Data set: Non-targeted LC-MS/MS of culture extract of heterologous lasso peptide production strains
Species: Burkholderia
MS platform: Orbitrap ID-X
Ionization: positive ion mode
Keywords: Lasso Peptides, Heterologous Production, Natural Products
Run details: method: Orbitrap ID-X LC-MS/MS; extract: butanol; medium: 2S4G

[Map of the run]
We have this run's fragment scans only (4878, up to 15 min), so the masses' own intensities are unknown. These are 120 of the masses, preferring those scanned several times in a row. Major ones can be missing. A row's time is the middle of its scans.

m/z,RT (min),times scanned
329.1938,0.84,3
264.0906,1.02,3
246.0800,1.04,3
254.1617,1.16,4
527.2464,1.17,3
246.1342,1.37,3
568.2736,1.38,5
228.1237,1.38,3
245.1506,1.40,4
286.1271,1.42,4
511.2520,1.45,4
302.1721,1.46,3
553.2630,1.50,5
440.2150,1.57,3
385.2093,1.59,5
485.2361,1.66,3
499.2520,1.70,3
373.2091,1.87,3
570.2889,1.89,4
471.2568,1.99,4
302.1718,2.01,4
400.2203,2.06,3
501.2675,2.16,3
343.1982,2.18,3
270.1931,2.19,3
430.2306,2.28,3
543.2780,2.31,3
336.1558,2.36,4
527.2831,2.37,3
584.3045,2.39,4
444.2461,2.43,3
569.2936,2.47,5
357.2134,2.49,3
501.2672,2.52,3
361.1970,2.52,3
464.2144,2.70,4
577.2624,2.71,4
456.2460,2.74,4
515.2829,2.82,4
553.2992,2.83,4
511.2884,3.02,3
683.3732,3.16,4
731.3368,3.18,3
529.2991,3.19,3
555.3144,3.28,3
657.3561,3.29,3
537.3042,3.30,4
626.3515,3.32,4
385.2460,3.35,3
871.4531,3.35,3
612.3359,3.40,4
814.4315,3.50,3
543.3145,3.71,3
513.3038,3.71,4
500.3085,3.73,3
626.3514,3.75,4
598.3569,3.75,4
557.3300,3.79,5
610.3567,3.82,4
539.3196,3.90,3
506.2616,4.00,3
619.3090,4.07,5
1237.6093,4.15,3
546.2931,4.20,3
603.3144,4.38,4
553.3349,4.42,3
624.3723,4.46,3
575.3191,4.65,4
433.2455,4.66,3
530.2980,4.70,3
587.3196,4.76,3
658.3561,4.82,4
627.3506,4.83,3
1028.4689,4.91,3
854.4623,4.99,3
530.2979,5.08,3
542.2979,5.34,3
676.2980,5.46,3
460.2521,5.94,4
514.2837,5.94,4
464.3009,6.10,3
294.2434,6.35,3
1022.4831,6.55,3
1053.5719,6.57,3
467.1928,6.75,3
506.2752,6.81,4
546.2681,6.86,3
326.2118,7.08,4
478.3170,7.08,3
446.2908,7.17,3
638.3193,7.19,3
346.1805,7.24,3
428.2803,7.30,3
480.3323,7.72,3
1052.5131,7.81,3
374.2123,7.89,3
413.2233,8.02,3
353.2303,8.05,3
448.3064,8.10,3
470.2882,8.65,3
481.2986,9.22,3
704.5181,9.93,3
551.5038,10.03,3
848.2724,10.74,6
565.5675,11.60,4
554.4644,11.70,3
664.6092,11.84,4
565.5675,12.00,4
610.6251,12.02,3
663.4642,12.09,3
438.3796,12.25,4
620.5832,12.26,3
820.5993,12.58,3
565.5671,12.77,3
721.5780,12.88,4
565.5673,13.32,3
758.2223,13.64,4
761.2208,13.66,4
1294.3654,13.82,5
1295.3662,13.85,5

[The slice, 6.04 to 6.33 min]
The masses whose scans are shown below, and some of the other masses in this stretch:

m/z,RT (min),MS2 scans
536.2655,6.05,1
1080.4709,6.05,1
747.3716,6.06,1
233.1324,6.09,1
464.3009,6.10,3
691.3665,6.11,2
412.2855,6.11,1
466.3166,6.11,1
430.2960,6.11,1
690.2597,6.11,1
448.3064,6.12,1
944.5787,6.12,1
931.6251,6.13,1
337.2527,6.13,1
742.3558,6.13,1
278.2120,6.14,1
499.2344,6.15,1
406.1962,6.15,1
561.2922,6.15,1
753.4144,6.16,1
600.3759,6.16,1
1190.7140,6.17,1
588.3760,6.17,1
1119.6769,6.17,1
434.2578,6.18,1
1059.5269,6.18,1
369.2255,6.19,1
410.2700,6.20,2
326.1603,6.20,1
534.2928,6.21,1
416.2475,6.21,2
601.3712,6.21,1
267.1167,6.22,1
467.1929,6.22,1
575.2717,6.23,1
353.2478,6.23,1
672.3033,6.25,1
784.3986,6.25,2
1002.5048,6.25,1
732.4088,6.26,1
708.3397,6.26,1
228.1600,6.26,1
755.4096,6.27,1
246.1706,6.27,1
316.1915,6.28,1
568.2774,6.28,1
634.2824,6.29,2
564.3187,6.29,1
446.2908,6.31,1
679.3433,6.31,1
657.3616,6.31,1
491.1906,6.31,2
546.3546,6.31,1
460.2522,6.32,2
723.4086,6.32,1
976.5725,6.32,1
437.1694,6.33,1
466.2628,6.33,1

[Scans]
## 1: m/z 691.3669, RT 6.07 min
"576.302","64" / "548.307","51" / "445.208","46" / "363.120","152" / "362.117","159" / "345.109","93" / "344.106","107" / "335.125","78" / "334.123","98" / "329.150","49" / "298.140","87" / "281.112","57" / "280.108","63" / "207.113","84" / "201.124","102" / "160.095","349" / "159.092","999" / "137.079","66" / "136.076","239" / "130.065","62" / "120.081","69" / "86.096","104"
Likely formula C33H50N6O10 ([M+H]+, ion C33H51N6O10+). Likely class: Polypeptides. A better scan would help confirm this.
Fragment ions:
  86.096 C5H12N+
  120.081 C8H10N+
  130.065 C9H8N+
  136.076 C8H10NO+
  159.092 C10H11N2+
  201.124 C9H17N2O3+
  207.113 C11H15N2O2+
  280.108 C16H14N3O2+
  298.140 C13H20N3O5+
  334.123 C24H16NO+
  362.117 C25H16NO2+
  548.307 C27H42N5O7+ (loss of C6H9NO3)
  576.302 C28H42N5O8+ (loss of C5H9NO2)

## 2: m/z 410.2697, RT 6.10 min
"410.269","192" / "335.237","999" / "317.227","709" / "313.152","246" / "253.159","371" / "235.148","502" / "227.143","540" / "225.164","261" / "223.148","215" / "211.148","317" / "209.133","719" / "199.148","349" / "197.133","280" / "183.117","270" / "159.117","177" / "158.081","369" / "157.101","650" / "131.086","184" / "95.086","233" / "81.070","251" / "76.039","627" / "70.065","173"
Level 3: related to the [M+H-2H2O]+ ion of Glycoursodeoxycholic acid, CC(CCC(=O)NCC(=O)O)C1CCC2C3C(O)CC4CC(O)CCC4(C)C3CCC12C, with -H4 (-4.0313 Da). Ion formula C26H36NO3+. The scaffold is a hypothesis.
Fragment ions:
  76.039 C2H6NO2+
  81.070 C6H9+
  95.086 C7H11+
  131.086 C10H11+
  157.101 C12H13+
  158.081 C7H12NO3+
  159.117 C12H15+
  183.117 C14H15+
  197.133 C15H17+
  199.148 C15H19+
  209.133 C16H17+
  211.148 C16H19+ (loss of C10H17NO3)
  223.148 C17H19+ (loss of C9H17NO3)
  225.164 C17H21+ (loss of C9H15NO3)
  235.148 C18H19+ (loss of C8H17NO3)
  317.227 C24H29+ (loss of C2H7NO3)
  335.237 C24H31O+ (loss of C2H5NO2)
  410.269 precursor

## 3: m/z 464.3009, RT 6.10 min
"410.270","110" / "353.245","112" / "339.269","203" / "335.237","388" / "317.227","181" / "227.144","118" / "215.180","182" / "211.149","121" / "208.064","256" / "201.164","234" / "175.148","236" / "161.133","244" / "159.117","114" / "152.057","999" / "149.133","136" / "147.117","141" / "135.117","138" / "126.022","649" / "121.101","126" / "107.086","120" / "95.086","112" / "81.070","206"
Likely formula C26H41NO6 ([M+H]+, ion C26H42NO6+). Likely class: Steroids and steroid derivatives. A better scan would help confirm this.
Fragment ions:
  81.070 C6H9+
  95.086 C7H11+
  107.086 C8H11+
  121.101 C9H13+
  135.117 C10H15+
  147.117 C11H15+
  149.133 C11H17+
  159.117 C12H15+
  161.133 C12H17+
  175.148 C13H19+
  201.164 C15H21+
  211.149 C16H19+
  215.180 C16H23+
  227.144 C16H19O+
  317.227 C24H29+
  335.237 C24H31O+
  339.269 C24H35O+ (loss of C2H7NO5)
  410.270 C26H36NO3+ (loss of 3 H2O)
Chance of each structure for C26H41NO6 [M+H]+:
  7-oxo-glycodeoxycholate, CC(CCC(=O)NCC(=O)O)C1CCC2C3C(=O)CC4CC(O)CCC4(C)C3CC(O)C12C 0.44
  not listed 0.56

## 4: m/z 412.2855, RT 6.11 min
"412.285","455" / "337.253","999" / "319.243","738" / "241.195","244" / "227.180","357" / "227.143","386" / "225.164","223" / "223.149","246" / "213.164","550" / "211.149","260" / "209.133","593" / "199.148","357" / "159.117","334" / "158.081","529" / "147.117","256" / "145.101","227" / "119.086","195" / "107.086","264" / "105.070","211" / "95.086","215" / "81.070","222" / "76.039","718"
Ion formula C26H38NO3+; adduct and structure open. Likely class: Steroids and steroid derivatives.
Fragment ions:
  76.039 C2H6NO2+
  81.070 C6H9+
  95.086 C7H11+
  105.070 C8H9+
  107.086 C8H11+
  119.086 C9H11+
  145.101 C11H13+
  147.117 C11H15+
  158.081 C7H12NO3+
  159.117 C12H15+
  199.148 C15H19+
  209.133 C16H17+
  211.149 C16H19+
  213.164 C16H21+ (loss of C10H17NO3)
  223.149 C17H19+ (loss of C9H19NO3)
  225.164 C17H21+ (loss of C9H17NO3)
  227.143 C16H19O+ (loss of C10H19NO2)
  227.180 C17H23+ (loss of C9H15NO3)
  241.195 C18H25+ (loss of C8H13NO3)
  319.243 C24H31+ (loss of C2H7NO3)
  337.253 C24H33O+ (loss of C2H5NO2)
  412.285 precursor

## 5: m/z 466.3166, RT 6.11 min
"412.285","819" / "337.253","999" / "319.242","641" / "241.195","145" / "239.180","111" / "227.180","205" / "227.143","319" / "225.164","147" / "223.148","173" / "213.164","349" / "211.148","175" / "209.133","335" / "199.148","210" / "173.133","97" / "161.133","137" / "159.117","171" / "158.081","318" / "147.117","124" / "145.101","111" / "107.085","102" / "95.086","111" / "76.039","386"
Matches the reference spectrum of glycocholic acid. Formula C26H43NO6, ion [M+H]+, structure CC(CCC(O)=NCC(=O)O)C1CCC2C3C(O)CC4CC(O)CCC4(C)C3CC(O)C12C. Isomers are not excluded. (Lipids and lipid-like molecules > Steroids and steroid derivatives).
Fragment ions:
  76.039 C2H6NO2+
  95.086 C7H11+
  107.085 C8H11+
  145.101 C11H13+
  147.117 C11H15+
  158.081 C7H12NO3+ (piece *C(C)CCC(O)=NCC(=O)O)
  159.117 C12H15+
  161.133 C12H17+
  199.148 C15H19+
  209.133 C16H17+
  211.148 C16H19+
  213.164 C16H21+
  223.148 C17H19+
  225.164 C17H21+
  227.143 C16H19O+
  227.180 C17H23+
  239.180 C18H23+
  241.195 C18H25+
  319.242 C24H31+
  337.253 C24H33O+
  412.285 C26H38NO3+ (loss of 3 H2O)

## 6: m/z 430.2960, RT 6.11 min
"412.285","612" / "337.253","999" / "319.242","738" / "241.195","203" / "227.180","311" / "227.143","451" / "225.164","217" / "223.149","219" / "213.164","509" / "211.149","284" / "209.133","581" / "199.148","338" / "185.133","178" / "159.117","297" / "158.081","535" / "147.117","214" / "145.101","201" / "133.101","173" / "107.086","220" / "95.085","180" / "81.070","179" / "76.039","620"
Ion formula C26H40NO4+; adduct and structure open. Likely class: Steroids and steroid derivatives.
Fragment ions:
  76.039 C2H6NO2+
  81.070 C6H9+
  95.085 C7H11+
  107.086 C8H11+
  133.101 C10H13+
  145.101 C11H13+
  147.117 C11H15+
  158.081 C7H12NO3+
  159.117 C12H15+
  185.133 C14H17+
  199.148 C15H19+
  209.133 C16H17+
  211.149 C16H19+
  213.164 C16H21+
  223.149 C17H19+
  225.164 C17H21+
  227.143 C16H19O+
  227.180 C17H23+
  241.195 C18H25+ (loss of C8H15NO4)
  319.242 C24H31+
  337.253 C24H33O+ (loss of C2H7NO3)
  412.285 C26H38NO3+ (loss of H2O)

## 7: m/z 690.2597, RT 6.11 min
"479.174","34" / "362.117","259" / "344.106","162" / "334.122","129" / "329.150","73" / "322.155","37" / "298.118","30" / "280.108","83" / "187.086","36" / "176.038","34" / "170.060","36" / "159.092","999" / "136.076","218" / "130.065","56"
Likely formula C35H39N5O8S ([M+H]+, ion C35H40N5O8S+). Likely class: Polypeptides.
Fragment ions:
  130.065 C9H8N+
  136.076 C8H10NO+
  159.092 C10H11N2+
Chance of each structure for C35H39N5O8S [M+H]+:
  CS(=O)CCC(NC=O)C(=O)NC(Cc1c[nH]c2ccccc12)C(=O)NC(Cc1ccc(O)cc1)C(=O)NC(Cc1ccccc1)C(=O)O (in silico) 0.15
  not listed 0.85

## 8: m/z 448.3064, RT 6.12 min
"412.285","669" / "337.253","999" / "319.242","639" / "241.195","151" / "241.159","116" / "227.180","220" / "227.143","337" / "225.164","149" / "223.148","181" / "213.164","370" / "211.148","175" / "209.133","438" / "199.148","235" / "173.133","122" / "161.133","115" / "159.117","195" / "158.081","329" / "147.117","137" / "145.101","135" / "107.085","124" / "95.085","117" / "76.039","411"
Comes out with scan 5, and together they fit one molecule, C26H43NO6, as [M+H]+ there and [M+H-H2O]+ here. Neutral formula C26H43NO6 ([M+H-H2O]+); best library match glycocholic acid, SMILES CC(CCC(O)=NCC(=O)O)C1CCC2C3C(O)CC4CC(O)CCC4(C)C3CC(O)C12C. Belongs to Steroids and steroid derivatives.
Fragment ions:
  76.039 C2H6NO2+
  95.085 C7H11+
  107.085 C8H11+
  145.101 C11H13+
  147.117 C11H15+
  158.081 C7H12NO3+ (piece *C(C)CCC(O)=NCC(=O)O)
  159.117 C12H15+
  161.133 C12H17+
  173.133 C13H17+
  199.148 C15H19+
  209.133 C16H17+
  211.148 C16H19+
  213.164 C16H21+
  223.148 C17H19+
  225.164 C17H21+
  227.143 C16H19O+
  227.180 C17H23+
  241.159 C17H21O+
  241.195 C18H25+
  319.242 C24H31+
  337.253 C24H33O+
  412.285 C26H38NO3+ (loss of 2 H2O)

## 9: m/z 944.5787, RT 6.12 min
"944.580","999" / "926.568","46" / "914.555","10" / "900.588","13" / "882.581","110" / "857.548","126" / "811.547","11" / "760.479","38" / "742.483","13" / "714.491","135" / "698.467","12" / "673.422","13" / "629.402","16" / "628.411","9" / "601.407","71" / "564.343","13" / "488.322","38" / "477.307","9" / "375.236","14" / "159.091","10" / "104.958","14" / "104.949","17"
Mass differences fit H2O to 926.568. Small ions: 159.091 C10H11N2+.

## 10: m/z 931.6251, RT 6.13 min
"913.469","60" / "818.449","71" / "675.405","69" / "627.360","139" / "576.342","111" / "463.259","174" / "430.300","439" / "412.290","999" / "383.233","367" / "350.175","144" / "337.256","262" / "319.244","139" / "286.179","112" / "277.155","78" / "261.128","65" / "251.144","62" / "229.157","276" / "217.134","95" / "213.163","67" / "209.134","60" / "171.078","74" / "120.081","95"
Appears at about the same time as scan 5, and together they fit one molecule, C26H43NO6, as [M+H]+ there and [2M+H]+ here. So this ion is probably C52H87N2O12+.
Fragment ions:
  120.081 C8H10N+
  217.134 C13H17N2O+
  251.144 C18H19O+
  261.128 C19H17O+
  277.155 C15H21N2O3+
  350.175 C22H24NO3+
  383.233 C23H31N2O3+
  412.290 C19H42NO8+
  463.259 C28H35N2O4+
  576.342 C31H48N2O8+•
  627.360 C32H53NO11+•
  675.405 C33H59N2O12+

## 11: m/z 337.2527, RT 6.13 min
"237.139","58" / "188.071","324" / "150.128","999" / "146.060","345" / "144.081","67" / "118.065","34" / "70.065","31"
No confident match or formula.

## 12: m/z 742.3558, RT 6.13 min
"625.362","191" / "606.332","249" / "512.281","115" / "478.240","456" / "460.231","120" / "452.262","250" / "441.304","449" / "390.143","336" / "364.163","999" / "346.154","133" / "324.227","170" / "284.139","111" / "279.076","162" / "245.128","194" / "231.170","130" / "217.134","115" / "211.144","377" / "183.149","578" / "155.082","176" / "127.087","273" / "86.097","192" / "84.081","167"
Small ions: 155.082 C7H11N2O2+, 127.087 C6H11N2O+, 86.097 C5H12N+, 84.081 C5H10N+. Candidate ion formulas, none certain: C38H52N3O12+, score 0.11.

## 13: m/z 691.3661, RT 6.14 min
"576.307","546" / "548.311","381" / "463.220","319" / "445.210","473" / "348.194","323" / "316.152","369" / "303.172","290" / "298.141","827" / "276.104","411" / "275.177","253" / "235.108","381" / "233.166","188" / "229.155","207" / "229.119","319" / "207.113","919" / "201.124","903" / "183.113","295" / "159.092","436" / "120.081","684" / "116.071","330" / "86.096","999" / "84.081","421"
Likely formula C33H50N6O10 ([M+H]+, ion C33H51N6O10+). Likely class: Polypeptides.
Fragment ions:
  84.081 C5H10N+
  86.096 C5H12N+
  116.071 C5H10NO2+
  120.081 C8H10N+
  159.092 C10H11N2+
  183.113 C9H15N2O2+
  201.124 C9H17N2O3+
  207.113 C11H15N2O2+
  229.155 C11H21N2O3+
  233.166 C14H21N2O+
  235.108 C12H15N2O3+
  276.104 C6H18N3O9+
  303.172 C20H21N3+•

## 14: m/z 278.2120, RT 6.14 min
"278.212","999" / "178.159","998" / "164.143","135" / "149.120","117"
Ion formula C17H28NO2+; adduct and structure open.
Fragment ions:
  149.120 C10H15N+•
  164.143 C11H18N+ (loss of C6H10O2)
  178.159 C12H20N+ (loss of C5H8O2)
  278.212 precursor

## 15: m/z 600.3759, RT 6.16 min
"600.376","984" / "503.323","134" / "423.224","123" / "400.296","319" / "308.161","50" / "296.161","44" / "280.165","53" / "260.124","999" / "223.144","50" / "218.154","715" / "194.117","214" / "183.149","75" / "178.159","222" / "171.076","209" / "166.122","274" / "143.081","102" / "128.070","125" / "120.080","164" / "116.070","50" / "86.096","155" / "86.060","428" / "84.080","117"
Small ions: 171.076 C7H11N2O3+, 166.122 C10H16NO+, 143.081 C6H11N2O2+, 120.080 C8H10N+, 116.070 C5H10NO2+, 86.096 C5H12N+, 86.060 C4H8NO+, 84.080 C5H10N+.

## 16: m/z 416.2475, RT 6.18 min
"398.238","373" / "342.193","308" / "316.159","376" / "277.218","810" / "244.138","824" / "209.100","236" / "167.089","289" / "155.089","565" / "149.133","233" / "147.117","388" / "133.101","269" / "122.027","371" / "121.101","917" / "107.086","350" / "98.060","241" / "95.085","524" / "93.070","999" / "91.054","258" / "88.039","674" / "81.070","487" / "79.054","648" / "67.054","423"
Likely formula C21H37NO5S ([M+H]+, ion C21H38NO5S+).
Fragment ions:
  67.054 C5H7+
  79.054 C6H7+
  81.070 C6H9+
  88.039 C3H6NO2+
  91.054 C7H7+
  93.070 C7H9+
  95.085 C7H11+
  98.060 C5H8NO+
  107.086 C8H11+
  121.101 C9H13+
  122.027 C3H8NO2S+
  133.101 C10H13+
  147.117 C11H15+
  149.133 C11H17+
  155.089 C9H15S+
  167.089 C10H15S+
  209.100 C12H17OS+
  244.138 C12H22NO2S+ (loss of C9H16O3)
  316.159 C15H26NO4S+ (loss of C6H12O)
Chance of each structure for C21H37NO5S [M+H]+:
  CCCCCC(O)C(C=C=CCCCCCCCC(=O)O)SCC(N)C(=O)O (in silico) 0.10
  not listed 0.90

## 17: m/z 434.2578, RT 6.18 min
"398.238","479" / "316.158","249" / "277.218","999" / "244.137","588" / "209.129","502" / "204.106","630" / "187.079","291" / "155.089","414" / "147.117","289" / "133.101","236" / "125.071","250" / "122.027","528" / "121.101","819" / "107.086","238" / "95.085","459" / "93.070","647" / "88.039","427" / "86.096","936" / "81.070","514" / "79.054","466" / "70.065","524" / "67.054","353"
Likely formula C21H39NO6S ([M+H]+, ion C21H40NO6S+).
Fragment ions:
  67.054 C5H7+
  70.065 C4H8N+
  79.054 C6H7+
  81.070 C6H9+
  86.096 C5H12N+
  88.039 C3H6NO2+
  93.070 C7H9+
  95.085 C7H11+
  107.086 C8H11+
  121.101 C9H13+
  122.027 C3H8NO2S+
  133.101 C10H13+
  147.117 C11H15+
  155.089 C9H15S+
  187.079 C9H15O2S+
  204.106 C9H18NO2S+
  244.137 C12H22NO2S+ (loss of C9H18O4)
  316.158 C15H26NO4S+ (loss of C6H14O2)

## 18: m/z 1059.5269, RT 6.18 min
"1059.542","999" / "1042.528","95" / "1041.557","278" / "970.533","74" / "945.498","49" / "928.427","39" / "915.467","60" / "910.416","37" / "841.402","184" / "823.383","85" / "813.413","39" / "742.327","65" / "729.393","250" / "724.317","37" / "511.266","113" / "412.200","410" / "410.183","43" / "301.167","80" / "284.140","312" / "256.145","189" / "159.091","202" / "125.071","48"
Small ions: 159.091 C10H11N2+, 125.071 C6H9N2O+.

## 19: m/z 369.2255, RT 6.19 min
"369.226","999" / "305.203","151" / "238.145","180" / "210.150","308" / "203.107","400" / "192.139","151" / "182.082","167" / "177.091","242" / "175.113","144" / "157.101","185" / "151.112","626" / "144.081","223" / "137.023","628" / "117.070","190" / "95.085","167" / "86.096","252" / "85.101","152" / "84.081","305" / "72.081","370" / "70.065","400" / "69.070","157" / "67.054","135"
Small ions: 157.101 C12H13+, 151.112 C10H15O+, 144.081 C10H10N+, 117.070 C9H9+, 95.085 C7H11+, 86.096 C5H12N+, 85.101 C6H13+, 84.081 C5H10N+, 72.081 C4H10N+, 70.065 C4H8N+, 69.070 C5H9+, 67.054 C5H7+.

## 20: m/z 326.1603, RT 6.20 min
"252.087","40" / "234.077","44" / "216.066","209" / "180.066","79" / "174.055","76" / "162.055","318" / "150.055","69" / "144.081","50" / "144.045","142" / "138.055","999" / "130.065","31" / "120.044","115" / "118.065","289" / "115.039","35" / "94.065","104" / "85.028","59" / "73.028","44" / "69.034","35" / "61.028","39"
Ion formula C16H24NO6+; adduct and structure open.
Fragment ions:
  73.028 C3H5O2+
  85.028 C4H5O2+
  94.065 C6H8N+
  118.065 C8H8N+
  120.044 C7H6NO+
  138.055 C7H8NO2+ (loss of C9H16O4)
  144.045 C9H6NO+
  144.081 C10H10N+ (loss of C6H14O6)
  150.055 C8H8NO2+ (loss of C8H16O4)
  162.055 C9H8NO2+ (loss of C7H16O4)
  174.055 C10H8NO2+
  180.066 C9H10NO3+ (loss of C7H14O3)

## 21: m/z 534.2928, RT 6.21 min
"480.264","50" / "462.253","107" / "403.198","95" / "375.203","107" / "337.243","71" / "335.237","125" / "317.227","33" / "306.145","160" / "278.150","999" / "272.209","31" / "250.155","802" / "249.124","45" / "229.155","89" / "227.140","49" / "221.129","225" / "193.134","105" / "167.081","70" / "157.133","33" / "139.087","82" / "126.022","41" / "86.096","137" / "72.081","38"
Small ions: 167.081 C8H11N2O2+, 139.087 C7H11N2O+, 86.096 C5H12N+. Candidate ion formulas, none certain: C26H40N5O7+, score 0.22.

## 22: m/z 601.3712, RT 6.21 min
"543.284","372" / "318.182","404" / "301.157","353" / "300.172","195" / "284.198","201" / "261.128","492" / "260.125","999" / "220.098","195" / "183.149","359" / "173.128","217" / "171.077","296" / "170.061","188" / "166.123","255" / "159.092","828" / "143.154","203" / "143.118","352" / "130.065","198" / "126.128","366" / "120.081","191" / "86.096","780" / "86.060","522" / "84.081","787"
Likely formula C31H48N6O6 ([M+H]+, ion C31H49N6O6+). Likely class: Polypeptides.
Fragment ions:
  84.081 C5H10N+
  86.060 C4H8NO+
  86.096 C5H12N+
  120.081 C8H10N+
  126.128 C8H16N+
  130.065 C9H8N+
  143.118 C7H15N2O+
  143.154 C8H19N2+
  159.092 C10H11N2+
  166.123 C10H16NO+
  170.061 C11H8NO+
  171.077 C7H11N2O3+
  173.128 C8H17N2O2+
  183.149 C10H19N2O+
  220.098 C12H14NO3+
  260.125 C10H18N3O5+
  284.198 C14H26N3O3+
  301.157 C20H19N3+•

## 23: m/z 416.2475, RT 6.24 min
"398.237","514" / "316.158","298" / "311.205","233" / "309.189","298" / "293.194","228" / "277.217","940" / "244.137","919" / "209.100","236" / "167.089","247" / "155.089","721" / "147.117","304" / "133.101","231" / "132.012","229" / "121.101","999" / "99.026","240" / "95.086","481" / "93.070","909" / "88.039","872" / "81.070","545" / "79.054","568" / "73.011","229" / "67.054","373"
Appears at about the same time as scan 17, and together they fit one molecule, C21H39NO6S, as [M+H]+ there and [M+H-H2O]+ here. That would make the ion C21H38NO5S+.
Fragment ions:
  67.054 C5H7+
  73.011 C3H5S+
  79.054 C6H7+
  81.070 C6H9+
  88.039 C3H6NO2+
  93.070 C7H9+
  95.086 C7H11+
  99.026 C5H7S+
  121.101 C9H13+
  132.012 C4H6NO2S+
  133.101 C10H13+
  147.117 C11H15+
  155.089 C9H15S+
  167.089 C10H15S+
  209.100 C12H17OS+
  244.137 C12H22NO2S+ (loss of C9H16O3)
  277.217 C18H29O2+ (loss of C3H9NO3S)
  293.194 C18H29OS+ (loss of C3H9NO4)
  309.189 C18H29O2S+ (loss of C3H9NO3)
  311.205 C18H31O2S+ (loss of C3H7NO3)
  316.158 C15H26NO4S+ (loss of C6H12O)
  398.237 C21H36NO4S+ (loss of H2O)
Chance of each structure for C21H37NO5S [M+H]+:
  CCCCCC(O)C(C=C=CCCCCCCCC(=O)O)SCC(N)C(=O)O (in silico) 0.10
  not listed 0.90

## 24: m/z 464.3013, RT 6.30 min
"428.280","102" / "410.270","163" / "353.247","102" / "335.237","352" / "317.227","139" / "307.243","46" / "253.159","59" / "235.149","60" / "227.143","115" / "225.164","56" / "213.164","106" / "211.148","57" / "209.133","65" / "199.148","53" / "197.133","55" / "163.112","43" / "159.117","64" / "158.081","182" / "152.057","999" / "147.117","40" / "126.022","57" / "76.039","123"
Ion formula probably C26H42NO6+. Another ion of the same compound would help confirm this.
Fragment ions:
  76.039 C2H6NO2+
  158.081 C7H12NO3+
  159.117 C12H15+
  163.112 C11H15O+
  197.133 C15H17+
  199.148 C15H19+
  209.133 C16H17+
  211.148 C16H19+
  213.164 C16H21+
  225.164 C17H21+
  227.143 C16H19O+
  235.149 C18H19+
  253.159 C18H21O+
  307.243 C23H31+
  317.227 C24H29+
  335.237 C24H31O+
  353.247 C24H33O2+
  410.270 C26H36NO3+ (loss of 3 H2O)
  428.280 C26H38NO4+ (loss of 2 H2O)

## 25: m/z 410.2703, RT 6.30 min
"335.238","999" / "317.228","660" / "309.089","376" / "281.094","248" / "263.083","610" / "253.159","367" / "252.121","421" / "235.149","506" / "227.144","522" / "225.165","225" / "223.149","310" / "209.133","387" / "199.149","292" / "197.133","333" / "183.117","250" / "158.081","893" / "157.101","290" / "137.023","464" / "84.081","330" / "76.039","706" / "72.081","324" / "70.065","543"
Mass differences fit C2H5NO2 to 335.238. Candidate ion formulas, none certain: C26H36NO3+, score 0.73. If right, neutral C26H35NO3, [M+H]+. Under C26H36NO3+: fragments: 335.238 C24H31O+, 317.228 C24H29+, 253.159 C18H21O+, 235.149 C18H19+, 227.144 C16H19O+, 223.149 C17H19+, 209.133 C16H17+, 199.149 C15H19+, 197.133 C15H17+, 183.117 C14H15+, 158.081 C7H12NO3+, 157.101 C12H13+, 137.023 C7H5O3+, 84.081 C5H10N+, 76.039 C2H6NO2+, 72.081 C4H10N+, 70.065 C4H8N+. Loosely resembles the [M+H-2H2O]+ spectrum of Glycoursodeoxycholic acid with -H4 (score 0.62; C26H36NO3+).

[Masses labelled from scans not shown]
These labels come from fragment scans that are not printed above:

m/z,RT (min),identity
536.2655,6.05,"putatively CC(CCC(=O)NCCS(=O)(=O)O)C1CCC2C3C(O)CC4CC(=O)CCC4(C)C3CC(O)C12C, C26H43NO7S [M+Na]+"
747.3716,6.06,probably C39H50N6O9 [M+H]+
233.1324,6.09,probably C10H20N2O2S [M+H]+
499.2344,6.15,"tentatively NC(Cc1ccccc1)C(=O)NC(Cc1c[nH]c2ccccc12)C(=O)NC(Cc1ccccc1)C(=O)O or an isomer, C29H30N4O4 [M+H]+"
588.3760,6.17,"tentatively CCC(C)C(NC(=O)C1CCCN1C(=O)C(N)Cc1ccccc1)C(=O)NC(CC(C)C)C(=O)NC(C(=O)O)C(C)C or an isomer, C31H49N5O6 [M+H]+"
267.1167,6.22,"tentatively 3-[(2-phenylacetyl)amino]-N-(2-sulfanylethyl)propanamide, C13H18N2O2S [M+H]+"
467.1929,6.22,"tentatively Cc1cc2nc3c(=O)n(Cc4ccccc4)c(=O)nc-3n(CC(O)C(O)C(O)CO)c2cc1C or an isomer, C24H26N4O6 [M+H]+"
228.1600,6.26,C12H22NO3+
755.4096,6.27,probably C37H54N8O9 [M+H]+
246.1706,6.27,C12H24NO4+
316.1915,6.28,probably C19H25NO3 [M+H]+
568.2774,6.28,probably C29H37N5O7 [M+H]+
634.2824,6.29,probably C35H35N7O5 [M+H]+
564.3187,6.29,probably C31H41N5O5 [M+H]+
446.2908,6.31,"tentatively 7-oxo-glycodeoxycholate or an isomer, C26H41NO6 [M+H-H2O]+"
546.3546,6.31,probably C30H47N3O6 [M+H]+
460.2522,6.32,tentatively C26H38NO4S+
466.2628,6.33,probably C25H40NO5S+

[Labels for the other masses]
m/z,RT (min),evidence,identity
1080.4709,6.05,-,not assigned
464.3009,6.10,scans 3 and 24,probably C26H41NO6 [M+H]+
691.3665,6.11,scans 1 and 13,probably C33H50N6O10 [M+H]+
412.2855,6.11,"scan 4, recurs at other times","C26H38NO3+ (perhaps background, or a peak's tail)"
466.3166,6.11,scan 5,"putatively glycocholic acid, C26H43NO6 [M+H]+"
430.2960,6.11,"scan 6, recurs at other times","C26H40NO4+ (perhaps background, or a peak's tail)"
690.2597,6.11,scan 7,probably C35H39N5O8S [M+H]+
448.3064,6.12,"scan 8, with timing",probably [M+H-H2O]+ of the molecule that gives 466.3166 (putatively glycocholic acid)
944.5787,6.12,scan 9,not assigned
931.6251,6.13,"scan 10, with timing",probably [2M+H]+ of the molecule that gives 466.3166 (putatively glycocholic acid)
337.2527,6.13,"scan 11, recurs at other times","not assigned (perhaps background, or a peak's tail)"
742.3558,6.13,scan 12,not assigned
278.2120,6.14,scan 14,C17H28NO2+
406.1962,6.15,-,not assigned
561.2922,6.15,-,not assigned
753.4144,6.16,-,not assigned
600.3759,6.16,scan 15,not assigned
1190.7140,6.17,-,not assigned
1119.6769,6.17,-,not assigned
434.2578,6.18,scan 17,probably C21H39NO6S [M+H]+
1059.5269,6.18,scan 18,not assigned
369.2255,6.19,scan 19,not assigned
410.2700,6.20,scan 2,C26H36NO3+
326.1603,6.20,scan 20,C16H24NO6+
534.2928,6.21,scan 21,not assigned
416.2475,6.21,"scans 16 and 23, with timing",probably [M+H-H2O]+ of the molecule that gives 434.2578 (C21H39NO6S)
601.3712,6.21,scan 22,probably C31H48N6O6 [M+H]+
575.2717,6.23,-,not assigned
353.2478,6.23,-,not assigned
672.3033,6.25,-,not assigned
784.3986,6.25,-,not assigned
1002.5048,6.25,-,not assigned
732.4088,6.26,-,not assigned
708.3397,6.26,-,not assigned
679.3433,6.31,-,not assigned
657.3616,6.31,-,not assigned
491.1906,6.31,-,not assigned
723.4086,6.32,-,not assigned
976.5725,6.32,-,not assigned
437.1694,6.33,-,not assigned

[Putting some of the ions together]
- At 6.11 min, 3 masses probably come from one molecule, putatively glycocholic acid (C26H43NO6): 466.3166 [M+H]+, 448.3064 [M+H-H2O]+ and 931.6251 [2M+H]+.
- At 6.18 min, 2 masses probably come from one molecule, C21H39NO6S: 434.2578 [M+H]+ and 416.2475 [M+H-H2O]+.